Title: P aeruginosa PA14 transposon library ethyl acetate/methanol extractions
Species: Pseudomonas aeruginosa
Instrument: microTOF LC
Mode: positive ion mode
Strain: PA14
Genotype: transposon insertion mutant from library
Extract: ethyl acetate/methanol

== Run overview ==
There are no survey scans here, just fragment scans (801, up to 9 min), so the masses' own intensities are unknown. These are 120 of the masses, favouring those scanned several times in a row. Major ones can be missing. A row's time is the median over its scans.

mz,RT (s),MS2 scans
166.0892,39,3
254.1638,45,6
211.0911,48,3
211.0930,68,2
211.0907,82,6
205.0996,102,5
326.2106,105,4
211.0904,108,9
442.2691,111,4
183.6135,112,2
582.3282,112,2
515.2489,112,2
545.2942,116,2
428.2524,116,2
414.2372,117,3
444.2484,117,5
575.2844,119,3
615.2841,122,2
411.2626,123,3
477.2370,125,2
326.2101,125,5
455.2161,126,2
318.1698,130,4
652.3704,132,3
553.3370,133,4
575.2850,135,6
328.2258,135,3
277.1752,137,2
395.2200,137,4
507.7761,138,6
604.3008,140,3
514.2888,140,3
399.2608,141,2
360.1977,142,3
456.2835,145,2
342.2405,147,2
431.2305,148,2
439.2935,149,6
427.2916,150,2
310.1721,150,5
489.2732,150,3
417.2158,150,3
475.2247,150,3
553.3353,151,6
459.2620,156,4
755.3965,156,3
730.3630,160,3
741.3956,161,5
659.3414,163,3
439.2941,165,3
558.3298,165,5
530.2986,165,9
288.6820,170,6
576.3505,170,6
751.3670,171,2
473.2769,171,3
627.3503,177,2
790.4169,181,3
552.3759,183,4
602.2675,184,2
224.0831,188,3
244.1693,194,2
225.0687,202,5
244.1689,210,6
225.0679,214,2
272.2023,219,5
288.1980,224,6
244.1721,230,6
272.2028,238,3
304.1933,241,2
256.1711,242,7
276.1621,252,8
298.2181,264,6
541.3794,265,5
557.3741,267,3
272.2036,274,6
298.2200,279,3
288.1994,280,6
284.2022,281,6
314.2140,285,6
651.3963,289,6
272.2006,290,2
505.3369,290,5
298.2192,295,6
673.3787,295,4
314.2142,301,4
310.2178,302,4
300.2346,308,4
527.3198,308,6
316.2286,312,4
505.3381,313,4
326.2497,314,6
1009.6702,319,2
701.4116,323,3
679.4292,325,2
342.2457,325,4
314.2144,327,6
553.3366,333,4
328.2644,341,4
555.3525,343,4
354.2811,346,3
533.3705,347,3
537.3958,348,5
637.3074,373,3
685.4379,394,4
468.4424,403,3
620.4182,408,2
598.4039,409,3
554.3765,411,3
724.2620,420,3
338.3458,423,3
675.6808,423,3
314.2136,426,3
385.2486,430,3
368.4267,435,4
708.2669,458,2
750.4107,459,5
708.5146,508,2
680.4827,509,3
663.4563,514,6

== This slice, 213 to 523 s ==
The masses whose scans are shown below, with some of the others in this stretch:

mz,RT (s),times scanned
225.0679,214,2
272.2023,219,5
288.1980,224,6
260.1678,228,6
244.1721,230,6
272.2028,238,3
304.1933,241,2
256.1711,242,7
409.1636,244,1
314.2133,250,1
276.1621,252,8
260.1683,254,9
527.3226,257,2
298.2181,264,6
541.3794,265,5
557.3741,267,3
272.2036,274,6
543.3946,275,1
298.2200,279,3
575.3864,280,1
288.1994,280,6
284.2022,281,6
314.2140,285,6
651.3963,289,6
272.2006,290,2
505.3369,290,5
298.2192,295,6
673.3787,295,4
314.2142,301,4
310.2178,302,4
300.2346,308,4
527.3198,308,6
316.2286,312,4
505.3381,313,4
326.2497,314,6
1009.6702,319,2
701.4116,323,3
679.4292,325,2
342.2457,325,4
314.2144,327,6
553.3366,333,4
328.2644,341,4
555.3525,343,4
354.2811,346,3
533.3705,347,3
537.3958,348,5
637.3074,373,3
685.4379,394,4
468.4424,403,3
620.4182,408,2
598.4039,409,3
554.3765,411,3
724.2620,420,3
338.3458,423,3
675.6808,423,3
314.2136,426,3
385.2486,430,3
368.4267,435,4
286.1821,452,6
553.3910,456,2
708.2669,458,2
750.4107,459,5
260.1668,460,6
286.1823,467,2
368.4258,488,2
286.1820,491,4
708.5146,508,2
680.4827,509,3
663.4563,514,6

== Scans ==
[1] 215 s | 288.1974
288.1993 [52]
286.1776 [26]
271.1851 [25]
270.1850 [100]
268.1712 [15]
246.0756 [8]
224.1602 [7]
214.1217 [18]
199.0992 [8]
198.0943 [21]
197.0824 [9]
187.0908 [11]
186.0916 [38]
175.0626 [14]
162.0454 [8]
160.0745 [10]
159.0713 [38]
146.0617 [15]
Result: Best ion formula, uncertain: C18H26NO2+.
Peak formulas, by exact mass: m/z 146.0617 C9H8NO+; m/z 186.0916 C12H12NO+; m/z 214.1217 C14H16NO+ loss of C4H10O; m/z 270.1850 C18H24NO+ loss of H2O

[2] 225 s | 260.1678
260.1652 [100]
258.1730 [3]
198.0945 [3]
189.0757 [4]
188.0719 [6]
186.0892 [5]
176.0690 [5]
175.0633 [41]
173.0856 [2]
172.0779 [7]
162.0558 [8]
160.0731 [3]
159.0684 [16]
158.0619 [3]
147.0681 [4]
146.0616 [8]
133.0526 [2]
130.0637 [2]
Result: Probably not a sample metabolite as such: calcium adduct ion, CaC15H26N+.

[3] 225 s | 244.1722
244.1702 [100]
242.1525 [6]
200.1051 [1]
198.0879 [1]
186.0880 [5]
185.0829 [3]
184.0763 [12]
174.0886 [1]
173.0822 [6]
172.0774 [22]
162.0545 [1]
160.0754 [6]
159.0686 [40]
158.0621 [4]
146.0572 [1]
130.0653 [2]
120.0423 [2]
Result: Likely HHQ, CCCCCCCc1cc(=O)c2ccccc2[nH]1 (C16H21NO, [M+H]+). Class: Quinolines and derivatives. This scan alone may not settle the call.
Candidates for C16H21NO [M+H]+, with the chance of each: 0.85 HHQ, CCCCCCCc1cc(=O)c2ccccc2[nH]1; 0.15 none of these
Peak formulas, by exact mass: m/z 130.0653 C9H8N+; m/z 160.0754 C10H10NO+ loss of C6H12; m/z 172.0774 C11H10NO+ loss of C5H12; m/z 244.1702 C16H22NO+ precursor

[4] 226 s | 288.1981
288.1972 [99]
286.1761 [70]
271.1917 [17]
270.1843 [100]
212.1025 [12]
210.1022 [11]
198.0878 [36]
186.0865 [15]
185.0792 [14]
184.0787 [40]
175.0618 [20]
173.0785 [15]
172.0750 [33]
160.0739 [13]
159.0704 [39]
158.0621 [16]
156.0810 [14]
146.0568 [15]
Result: Ion formula C18H26NO2+; adduct and structure open.

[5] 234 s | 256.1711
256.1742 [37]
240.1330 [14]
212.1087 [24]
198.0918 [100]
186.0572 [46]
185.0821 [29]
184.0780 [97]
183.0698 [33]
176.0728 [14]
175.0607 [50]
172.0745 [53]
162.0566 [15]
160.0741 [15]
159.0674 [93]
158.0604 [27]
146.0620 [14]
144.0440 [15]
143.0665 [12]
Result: Ion formula C17H22NO+; adduct and structure open.

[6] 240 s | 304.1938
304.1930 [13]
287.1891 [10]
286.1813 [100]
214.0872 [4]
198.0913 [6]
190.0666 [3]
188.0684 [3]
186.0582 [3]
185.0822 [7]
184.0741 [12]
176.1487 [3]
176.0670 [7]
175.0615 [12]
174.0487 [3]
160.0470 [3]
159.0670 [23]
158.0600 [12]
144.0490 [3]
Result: Best ion formula, uncertain: C18H26NO3+.
Peak formulas, by exact mass: m/z 158.0600 C10H8NO+; m/z 286.1813 C18H24NO2+ loss of H2O; m/z 304.1930 C18H26NO3+ precursor

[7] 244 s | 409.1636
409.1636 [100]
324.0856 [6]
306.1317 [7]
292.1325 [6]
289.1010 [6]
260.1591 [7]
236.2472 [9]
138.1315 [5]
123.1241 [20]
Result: Best ion formula, uncertain: C22H26NaO6+. This scan alone may not settle the call.

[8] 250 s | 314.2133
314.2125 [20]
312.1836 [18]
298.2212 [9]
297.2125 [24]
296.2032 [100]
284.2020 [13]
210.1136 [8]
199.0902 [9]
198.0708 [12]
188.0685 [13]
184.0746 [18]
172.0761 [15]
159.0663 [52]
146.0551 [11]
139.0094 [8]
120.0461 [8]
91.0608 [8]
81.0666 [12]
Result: Best ion formula, uncertain: C20H28NO2+.
Peak formulas, by exact mass: m/z 120.0461 C7H6NO+; m/z 172.0761 C11H10NO+; m/z 188.0685 C11H10NO2+; m/z 284.2020 C19H26NO+ loss of CH2O; m/z 296.2032 C20H26NO+ loss of H2O; m/z 314.2125 C20H28NO2+ precursor

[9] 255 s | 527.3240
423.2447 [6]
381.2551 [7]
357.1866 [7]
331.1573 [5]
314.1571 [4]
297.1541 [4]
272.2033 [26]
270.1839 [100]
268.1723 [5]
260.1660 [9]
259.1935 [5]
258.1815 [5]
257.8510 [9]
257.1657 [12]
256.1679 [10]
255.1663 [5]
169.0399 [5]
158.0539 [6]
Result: Tentatively Rha-C10-C10, CCCCCCCC(CC(=O)O)OC(=O)CC(CCCCCCC)OC1OC(C)C(O)C(O)C1O or a related isomer (C26H48O9, [M+Na]+). This scan alone may not settle the call.
Candidates for C26H48O9 [M+Na]+, with the chance of each: 0.33 Rha-C10-C10, CCCCCCCC(CC(=O)O)OC(=O)CC(CCCCCCC)OC1OC(C)C(O)C(O)C1O; 0.67 none of these
Peak formulas, by exact mass: m/z 297.1541 C12H25O8+

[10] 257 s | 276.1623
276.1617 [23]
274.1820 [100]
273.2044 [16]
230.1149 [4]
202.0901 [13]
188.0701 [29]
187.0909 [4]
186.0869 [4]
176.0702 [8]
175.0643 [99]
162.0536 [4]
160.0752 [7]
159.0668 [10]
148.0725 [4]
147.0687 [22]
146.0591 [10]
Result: Likely formula C16H21NO3 ([M+H]+, ion C16H22NO3+). Class: Quinolines and derivatives. This scan alone may not settle the call.
Candidates, with the chance of each: 0.11 2-heptyl-1,3-dihydroxyquinolin-4-one, CCCCCCCc1c(O)c(=O)c2ccccc2n1O as [M+H]+; 0.09 1-hydroxy-2-(7-hydroxyheptyl)quinolin-1-ium-4-ol, OCCCCCCCc1cc(O)c2ccccc2[n+]1O as [M+H]+; 0.09 3-hydroxy-2-(7-hydroxyheptyl)-1H-quinolin-4-one, OCCCCCCCc1nc2ccccc2c(O)c1O as [M+H]+ (in silico); 0.71 none of these
Peak formulas, by exact mass: m/z 146.0591 C9H8NO+; m/z 160.0752 C10H10NO+; m/z 188.0701 C11H10NO2+ loss of C5H12O; m/z 276.1617 C16H22NO3+ precursor

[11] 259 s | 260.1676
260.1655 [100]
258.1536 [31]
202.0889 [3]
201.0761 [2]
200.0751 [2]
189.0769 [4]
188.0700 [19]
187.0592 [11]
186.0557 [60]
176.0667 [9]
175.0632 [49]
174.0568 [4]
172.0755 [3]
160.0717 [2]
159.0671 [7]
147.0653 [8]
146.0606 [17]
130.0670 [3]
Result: Likely formula C16H21NO2 ([M+H]+, ion C16H22NO2+).

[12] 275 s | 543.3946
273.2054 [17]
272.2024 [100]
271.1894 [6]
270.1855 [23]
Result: Best ion formula, uncertain: C36H51N2O2+.
Peak formulas, by exact mass: m/z 270.1855 C18H24NO+; m/z 272.2024 C18H26NO+

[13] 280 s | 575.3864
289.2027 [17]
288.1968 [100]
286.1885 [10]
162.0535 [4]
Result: [2M+H]+ of C18H25NO2; best candidate, uncertain: 2-nonyl-3-hydroxy-4-quinolone, CCCCCCCCCc1[nH]c2ccccc2c(=O)c1O. Class: Quinolines and derivatives. This ion alone may not settle the call.
Peak formulas, by exact mass: m/z 162.0535 C9H8NO2+; m/z 288.1968 C18H26NO2+

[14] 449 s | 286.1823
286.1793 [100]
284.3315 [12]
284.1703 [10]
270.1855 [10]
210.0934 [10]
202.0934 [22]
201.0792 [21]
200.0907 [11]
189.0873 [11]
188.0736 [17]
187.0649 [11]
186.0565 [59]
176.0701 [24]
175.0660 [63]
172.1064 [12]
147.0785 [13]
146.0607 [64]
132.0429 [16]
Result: Best ion formula, uncertain: C18H24NO2+. This scan alone may not settle the call.

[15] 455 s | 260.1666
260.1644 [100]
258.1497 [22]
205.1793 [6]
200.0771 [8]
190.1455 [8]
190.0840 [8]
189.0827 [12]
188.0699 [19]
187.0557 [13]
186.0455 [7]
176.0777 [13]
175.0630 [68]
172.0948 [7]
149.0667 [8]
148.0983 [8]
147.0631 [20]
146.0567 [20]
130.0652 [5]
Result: [M+H]+ of C16H21NO2; probably 2-heptyl-3-hydroxy-4(1H)-Quinolone, CCCCCCCc1nc2ccccc2c(O)c1O or a near isomer.

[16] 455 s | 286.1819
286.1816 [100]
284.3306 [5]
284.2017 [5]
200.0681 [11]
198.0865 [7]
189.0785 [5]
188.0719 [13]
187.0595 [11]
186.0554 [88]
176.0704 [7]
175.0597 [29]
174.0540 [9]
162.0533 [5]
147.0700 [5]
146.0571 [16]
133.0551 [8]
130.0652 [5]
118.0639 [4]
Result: Probably not a sample metabolite as such: calcium adduct ion, CaC15H29NNa+.

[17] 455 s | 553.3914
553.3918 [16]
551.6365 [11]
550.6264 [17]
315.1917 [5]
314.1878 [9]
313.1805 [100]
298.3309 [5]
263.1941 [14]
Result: Best ion formula, uncertain: C30H58NaO5S+. This scan alone may not settle the call.
Candidates for C30H58O5S [M+Na]+, with the chance of each: 0.24 Didodecyl 3,3'-sulphinylbispropionate, CCCCCCCCCCCCOC(=O)CC[S+]([O-])CCC(=O)OCCCCCCCCCCCC; 0.76 none of these

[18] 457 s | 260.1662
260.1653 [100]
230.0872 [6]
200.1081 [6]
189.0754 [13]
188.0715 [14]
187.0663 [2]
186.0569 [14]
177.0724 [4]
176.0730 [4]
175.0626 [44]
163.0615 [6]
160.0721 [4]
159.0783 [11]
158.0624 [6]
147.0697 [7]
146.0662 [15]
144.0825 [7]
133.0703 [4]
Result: [M+H]+ of C16H21NO2; best candidate, uncertain: 2-heptyl-3-hydroxy-4(1H)-Quinolone, CCCCCCCc1nc2ccccc2c(O)c1O.
Candidates for C16H21NO2 [M+H]+, with the chance of each: 0.52 2-heptyl-3-hydroxy-4(1H)-Quinolone, CCCCCCCc1nc2ccccc2c(O)c1O; 0.48 none of these
Peak formulas, by exact mass: m/z 144.0825 C10H10N+; m/z 188.0715 C11H10NO2+ loss of C5H12; m/z 200.1081 C13H14NO+ loss of C3H8O; m/z 260.1653 C16H22NO2+ precursor

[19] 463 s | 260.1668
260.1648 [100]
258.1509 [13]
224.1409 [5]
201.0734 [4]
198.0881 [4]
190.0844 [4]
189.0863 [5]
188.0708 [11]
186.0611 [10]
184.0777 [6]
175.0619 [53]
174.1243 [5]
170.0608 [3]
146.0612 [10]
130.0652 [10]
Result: Probably not a sample metabolite as such: calcium adduct ion, CaC15H26N+.

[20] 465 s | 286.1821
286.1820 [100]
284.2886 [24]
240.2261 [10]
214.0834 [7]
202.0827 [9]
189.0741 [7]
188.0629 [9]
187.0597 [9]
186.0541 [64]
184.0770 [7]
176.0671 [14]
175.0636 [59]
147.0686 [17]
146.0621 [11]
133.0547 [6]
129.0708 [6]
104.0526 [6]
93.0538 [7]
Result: Best ion formula, uncertain: C18H24NO2+. This scan alone may not settle the call.
Candidates for C18H23NO2 [M+H]+, with the chance of each: 0.09 1-hydroxy-2-(non-1-en-1-yl)quinolin-4-one, CCCCCCCC=Cc1cc(=O)c2ccccc2n1O; 0.04 CCCCCC=CCc1c(C)c(O)c2ccccc2[n+]1[O-]; 0.87 none of these
Peak formulas, by exact mass: m/z 129.0708 C10H9+; m/z 184.0770 C12H10NO+; m/z 186.0541 C11H8NO2+; m/z 286.1820 C18H24NO2+ precursor

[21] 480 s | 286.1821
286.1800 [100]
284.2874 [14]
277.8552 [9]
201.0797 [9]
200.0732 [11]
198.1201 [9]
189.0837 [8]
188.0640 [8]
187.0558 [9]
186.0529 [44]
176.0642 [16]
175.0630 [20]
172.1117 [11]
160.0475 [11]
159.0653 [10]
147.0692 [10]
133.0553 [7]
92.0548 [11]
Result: Best ion formula, uncertain: C18H24NO2+. This scan alone may not settle the call.

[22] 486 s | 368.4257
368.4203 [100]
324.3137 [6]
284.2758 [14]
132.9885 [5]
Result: Best ion formula, uncertain: C25H54N+.

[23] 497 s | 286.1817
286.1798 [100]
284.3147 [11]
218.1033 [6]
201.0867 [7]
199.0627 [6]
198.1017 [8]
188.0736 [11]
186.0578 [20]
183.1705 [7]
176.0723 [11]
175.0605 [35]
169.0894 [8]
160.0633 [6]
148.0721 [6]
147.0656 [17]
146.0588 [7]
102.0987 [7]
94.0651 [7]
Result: Ion formula C18H24NO2+; adduct and structure open. This scan alone may not settle the call.

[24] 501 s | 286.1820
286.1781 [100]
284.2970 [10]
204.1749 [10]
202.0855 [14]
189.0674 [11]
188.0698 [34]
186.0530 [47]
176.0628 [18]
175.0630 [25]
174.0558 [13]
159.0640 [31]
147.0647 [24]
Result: Likely formula C18H23NO2 ([M+H]+, ion C18H24NO2+). Class: Quinolines and derivatives.
Candidates for C18H23NO2 [M+H]+, with the chance of each: 0.15 1-hydroxy-2-(non-1-en-1-yl)quinolin-4-one, CCCCCCCC=Cc1cc(=O)c2ccccc2n1O; 0.08 CCCCCCCC=Cc1[nH]c2ccccc2c(=O)c1O (in silico); 0.03 3-(3-cyclohexylpropyl)-4-hydroxy-1H-quinolin-2-one, O=c1[nH]c2ccccc2c(O)c1CCCC1CCCCC1; 0.74 none of these
Peak formulas, by exact mass: m/z 174.0558 C10H8NO2+; m/z 186.0530 C11H8NO2+; m/z 188.0698 C11H10NO2+ loss of C7H14; m/z 202.0855 C12H12NO2+ loss of C6H12; m/z 204.1749 C14H22N+ loss of C4H2O2; m/z 286.1781 C18H24NO2+ precursor

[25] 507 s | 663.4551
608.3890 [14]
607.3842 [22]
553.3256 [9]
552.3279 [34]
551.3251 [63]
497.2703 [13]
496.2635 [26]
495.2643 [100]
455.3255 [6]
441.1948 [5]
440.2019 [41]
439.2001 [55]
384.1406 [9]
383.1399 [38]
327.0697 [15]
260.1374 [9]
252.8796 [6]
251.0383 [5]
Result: Likely Tris(2,4-di-tert-butylphenyl)phosphate, CC(C)(C)c1ccc(OP(=O)(Oc2ccc(C(C)(C)C)cc2C(C)(C)C)Oc2ccc(C(C)(C)C)cc2C(C)(C)C)c(C(C)(C)C)c1 (C42H63O4P, [M+H]+). Class: Organic phosphoric acids and derivatives.
Candidates for C42H63O4P [M+H]+, with the chance of each: 0.83 Tris(2,4-di-tert-butylphenyl)phosphate, CC(C)(C)c1ccc(OP(=O)(Oc2ccc(C(C)(C)C)cc2C(C)(C)C)Oc2ccc(C(C)(C)C)cc2C(C)(C)C)c(C(C)(C)C)c1; 0.17 none of these
Peak formulas, by exact mass: m/z 383.1399 C22H24O4P+; m/z 439.2001 C26H32O4P+; m/z 495.2643 C30H40O4P+; m/z 551.3251 C34H48O4P+; m/z 607.3842 C38H56O4P+ loss of C4H8

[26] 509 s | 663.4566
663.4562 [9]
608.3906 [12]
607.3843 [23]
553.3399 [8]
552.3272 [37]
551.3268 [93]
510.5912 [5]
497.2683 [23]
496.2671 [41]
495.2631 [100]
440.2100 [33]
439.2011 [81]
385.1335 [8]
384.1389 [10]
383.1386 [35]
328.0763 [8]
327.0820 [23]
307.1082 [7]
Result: Likely Tris(2,4-di-tert-butylphenyl)phosphate, CC(C)(C)c1ccc(OP(=O)(Oc2ccc(C(C)(C)C)cc2C(C)(C)C)Oc2ccc(C(C)(C)C)cc2C(C)(C)C)c(C(C)(C)C)c1 (C42H63O4P, [M+H]+). Class: Organic phosphoric acids and derivatives.
Candidates for C42H63O4P [M+H]+, with the chance of each: 0.83 Tris(2,4-di-tert-butylphenyl)phosphate, CC(C)(C)c1ccc(OP(=O)(Oc2ccc(C(C)(C)C)cc2C(C)(C)C)Oc2ccc(C(C)(C)C)cc2C(C)(C)C)c(C(C)(C)C)c1; 0.17 none of these
Peak formulas, by exact mass: m/z 383.1386 C22H24O4P+; m/z 439.2011 C26H32O4P+; m/z 495.2631 C30H40O4P+; m/z 551.3268 C34H48O4P+; m/z 553.3399 C34H50O4P+; m/z 607.3843 C38H56O4P+ loss of C4H8; m/z 663.4562 C42H64O4P+ precursor

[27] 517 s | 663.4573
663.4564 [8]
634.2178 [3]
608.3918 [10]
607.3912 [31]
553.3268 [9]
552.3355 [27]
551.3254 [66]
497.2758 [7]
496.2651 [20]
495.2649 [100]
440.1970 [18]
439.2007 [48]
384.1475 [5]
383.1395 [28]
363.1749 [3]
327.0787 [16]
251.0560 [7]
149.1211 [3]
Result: Likely Tris(2,4-di-tert-butylphenyl)phosphate, CC(C)(C)c1ccc(OP(=O)(Oc2ccc(C(C)(C)C)cc2C(C)(C)C)Oc2ccc(C(C)(C)C)cc2C(C)(C)C)c(C(C)(C)C)c1 (C42H63O4P, [M+H]+). Class: Organic phosphoric acids and derivatives.
Candidates for C42H63O4P [M+H]+, with the chance of each: 0.84 Tris(2,4-di-tert-butylphenyl)phosphate, CC(C)(C)c1ccc(OP(=O)(Oc2ccc(C(C)(C)C)cc2C(C)(C)C)Oc2ccc(C(C)(C)C)cc2C(C)(C)C)c(C(C)(C)C)c1; 0.16 none of these
Peak formulas, by exact mass: m/z 383.1395 C22H24O4P+; m/z 439.2007 C26H32O4P+; m/z 495.2649 C30H40O4P+; m/z 497.2758 C30H42O4P+; m/z 551.3254 C34H48O4P+; m/z 607.3912 C38H56O4P+ loss of C4H8; m/z 663.4564 C42H64O4P+ precursor

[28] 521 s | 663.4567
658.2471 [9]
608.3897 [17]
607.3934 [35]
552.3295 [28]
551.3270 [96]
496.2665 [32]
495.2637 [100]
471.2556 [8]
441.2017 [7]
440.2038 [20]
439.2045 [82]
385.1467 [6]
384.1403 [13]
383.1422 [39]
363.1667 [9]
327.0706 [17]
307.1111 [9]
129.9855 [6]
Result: [M+H]+ of C42H63O4P; probably Tris(2,4-di-tert-butylphenyl)phosphate, CC(C)(C)c1ccc(OP(=O)(Oc2ccc(C(C)(C)C)cc2C(C)(C)C)Oc2ccc(C(C)(C)C)cc2C(C)(C)C)c(C(C)(C)C)c1 or a near isomer. Class: Organic phosphoric acids and derivatives.
Candidates for C42H63O4P [M+H]+, with the chance of each: 0.43 Tris(2,4-di-tert-butylphenyl)phosphate, CC(C)(C)c1ccc(OP(=O)(Oc2ccc(C(C)(C)C)cc2C(C)(C)C)Oc2ccc(C(C)(C)C)cc2C(C)(C)C)c(C(C)(C)C)c1; 0.57 none of these
Peak formulas, by exact mass: m/z 383.1422 C22H24O4P+; m/z 439.2045 C26H32O4P+; m/z 495.2637 C30H40O4P+; m/z 551.3270 C34H48O4P+; m/z 607.3934 C38H56O4P+ loss of C4H8

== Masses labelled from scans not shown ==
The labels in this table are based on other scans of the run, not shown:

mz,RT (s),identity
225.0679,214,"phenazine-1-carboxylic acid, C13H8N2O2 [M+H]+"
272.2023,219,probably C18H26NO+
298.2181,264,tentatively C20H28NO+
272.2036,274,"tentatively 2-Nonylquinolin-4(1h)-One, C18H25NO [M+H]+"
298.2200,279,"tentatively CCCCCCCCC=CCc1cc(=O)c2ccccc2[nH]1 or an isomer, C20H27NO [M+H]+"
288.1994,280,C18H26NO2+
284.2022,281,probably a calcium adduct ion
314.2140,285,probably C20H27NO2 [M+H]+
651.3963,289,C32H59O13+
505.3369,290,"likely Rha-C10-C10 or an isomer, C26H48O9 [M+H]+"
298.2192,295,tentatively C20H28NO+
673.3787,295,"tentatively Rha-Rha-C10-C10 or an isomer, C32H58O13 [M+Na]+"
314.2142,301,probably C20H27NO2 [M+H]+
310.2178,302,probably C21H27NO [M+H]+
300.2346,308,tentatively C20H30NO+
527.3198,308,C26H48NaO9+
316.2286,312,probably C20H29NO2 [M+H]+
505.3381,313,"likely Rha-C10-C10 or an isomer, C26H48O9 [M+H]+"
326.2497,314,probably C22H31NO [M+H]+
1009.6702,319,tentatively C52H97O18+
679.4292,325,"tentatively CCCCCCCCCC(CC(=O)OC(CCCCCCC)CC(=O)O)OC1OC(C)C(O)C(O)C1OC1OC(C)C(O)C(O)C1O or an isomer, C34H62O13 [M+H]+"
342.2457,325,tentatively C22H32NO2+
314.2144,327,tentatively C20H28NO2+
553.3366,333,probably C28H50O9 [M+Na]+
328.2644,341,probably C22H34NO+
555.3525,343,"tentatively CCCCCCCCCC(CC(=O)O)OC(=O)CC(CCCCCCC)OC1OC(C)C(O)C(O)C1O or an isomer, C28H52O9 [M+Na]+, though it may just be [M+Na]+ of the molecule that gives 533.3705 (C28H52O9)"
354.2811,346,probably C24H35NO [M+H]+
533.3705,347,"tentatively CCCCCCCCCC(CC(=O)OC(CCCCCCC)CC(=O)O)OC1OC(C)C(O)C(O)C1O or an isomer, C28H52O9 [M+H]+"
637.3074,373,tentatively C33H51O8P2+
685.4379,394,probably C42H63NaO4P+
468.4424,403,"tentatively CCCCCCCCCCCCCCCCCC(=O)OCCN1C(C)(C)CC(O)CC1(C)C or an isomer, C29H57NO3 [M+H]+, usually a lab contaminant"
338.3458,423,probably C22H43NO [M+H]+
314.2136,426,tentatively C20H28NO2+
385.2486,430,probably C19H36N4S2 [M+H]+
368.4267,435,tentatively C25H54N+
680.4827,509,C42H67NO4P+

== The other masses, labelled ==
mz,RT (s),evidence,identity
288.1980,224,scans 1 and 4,tentatively C18H26NO2+
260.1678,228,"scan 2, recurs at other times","probably a calcium adduct ion (perhaps background, or a peak's tail)"
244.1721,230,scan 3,"likely HHQ, C16H21NO [M+H]+"
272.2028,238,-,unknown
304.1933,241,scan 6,tentatively C18H26NO3+
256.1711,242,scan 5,probably C17H22NO+
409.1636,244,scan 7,tentatively C22H26NaO6+
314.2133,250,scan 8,tentatively C20H28NO2+
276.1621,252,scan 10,probably C16H21NO3 [M+H]+
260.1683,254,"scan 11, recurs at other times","probably C16H21NO2 [M+H]+ (perhaps background, or a peak's tail)"
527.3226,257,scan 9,"tentatively Rha-C10-C10 or an isomer, C26H48O9 [M+Na]+"
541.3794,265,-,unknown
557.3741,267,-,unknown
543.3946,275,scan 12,tentatively C36H51N2O2+
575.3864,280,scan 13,"tentatively 2-nonyl-3-hydroxy-4-quinolone, C18H25NO2 [2M+H]+"
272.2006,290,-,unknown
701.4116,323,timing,probably [M+Na]+ of the molecule that gives 679.4292 (C34H62O13)
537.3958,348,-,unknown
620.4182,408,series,"probably an ethoxylated polymer, one of a series 44.026 Da apart in neutral mass"
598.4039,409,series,"probably an ethoxylated polymer, one of a series 44.026 Da apart in neutral mass"
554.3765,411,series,"probably an ethoxylated polymer, one of a series 44.026 Da apart in neutral mass"
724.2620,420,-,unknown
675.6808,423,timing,probably [2M+H]+ of the molecule that gives 338.3458 (C22H43NO)
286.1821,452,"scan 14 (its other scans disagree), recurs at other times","tentatively C18H24NO2+ (perhaps background, or a peak's tail)"
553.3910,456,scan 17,tentatively C30H58NaO5S+
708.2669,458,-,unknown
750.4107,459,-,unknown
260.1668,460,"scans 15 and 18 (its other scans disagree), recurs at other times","likely 2-heptyl-3-hydroxy-4(1H)-Quinolone or an isomer, C16H21NO2 [M+H]+ (perhaps background, or a peak's tail)"
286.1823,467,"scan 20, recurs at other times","tentatively C18H24NO2+ (perhaps background, or a peak's tail)"
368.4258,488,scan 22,tentatively C25H54N+
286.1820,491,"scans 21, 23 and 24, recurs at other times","probably C18H23NO2 [M+H]+ (perhaps background, or a peak's tail)"
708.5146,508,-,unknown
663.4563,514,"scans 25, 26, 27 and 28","likely Tris(2,4-di-tert-butylphenyl)phosphate, C42H63O4P [M+H]+, usually a lab contaminant"

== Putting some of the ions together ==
- At 325 s, 2 masses probably come from one molecule, tentatively CCCCCCCCCC(CC(=O)OC(CCCCCCC)CC(=O)O)OC1OC(C)C(O)C(O)C1OC1OC(C)C(O)C(O)C1O or an isomer (C34H62O13): 679.4292 [M+H]+ and 701.4116 [M+Na]+.
- At 423 s, 2 masses probably come from one molecule, C22H43NO: 338.3458 [M+H]+ and 675.6808 [2M+H]+.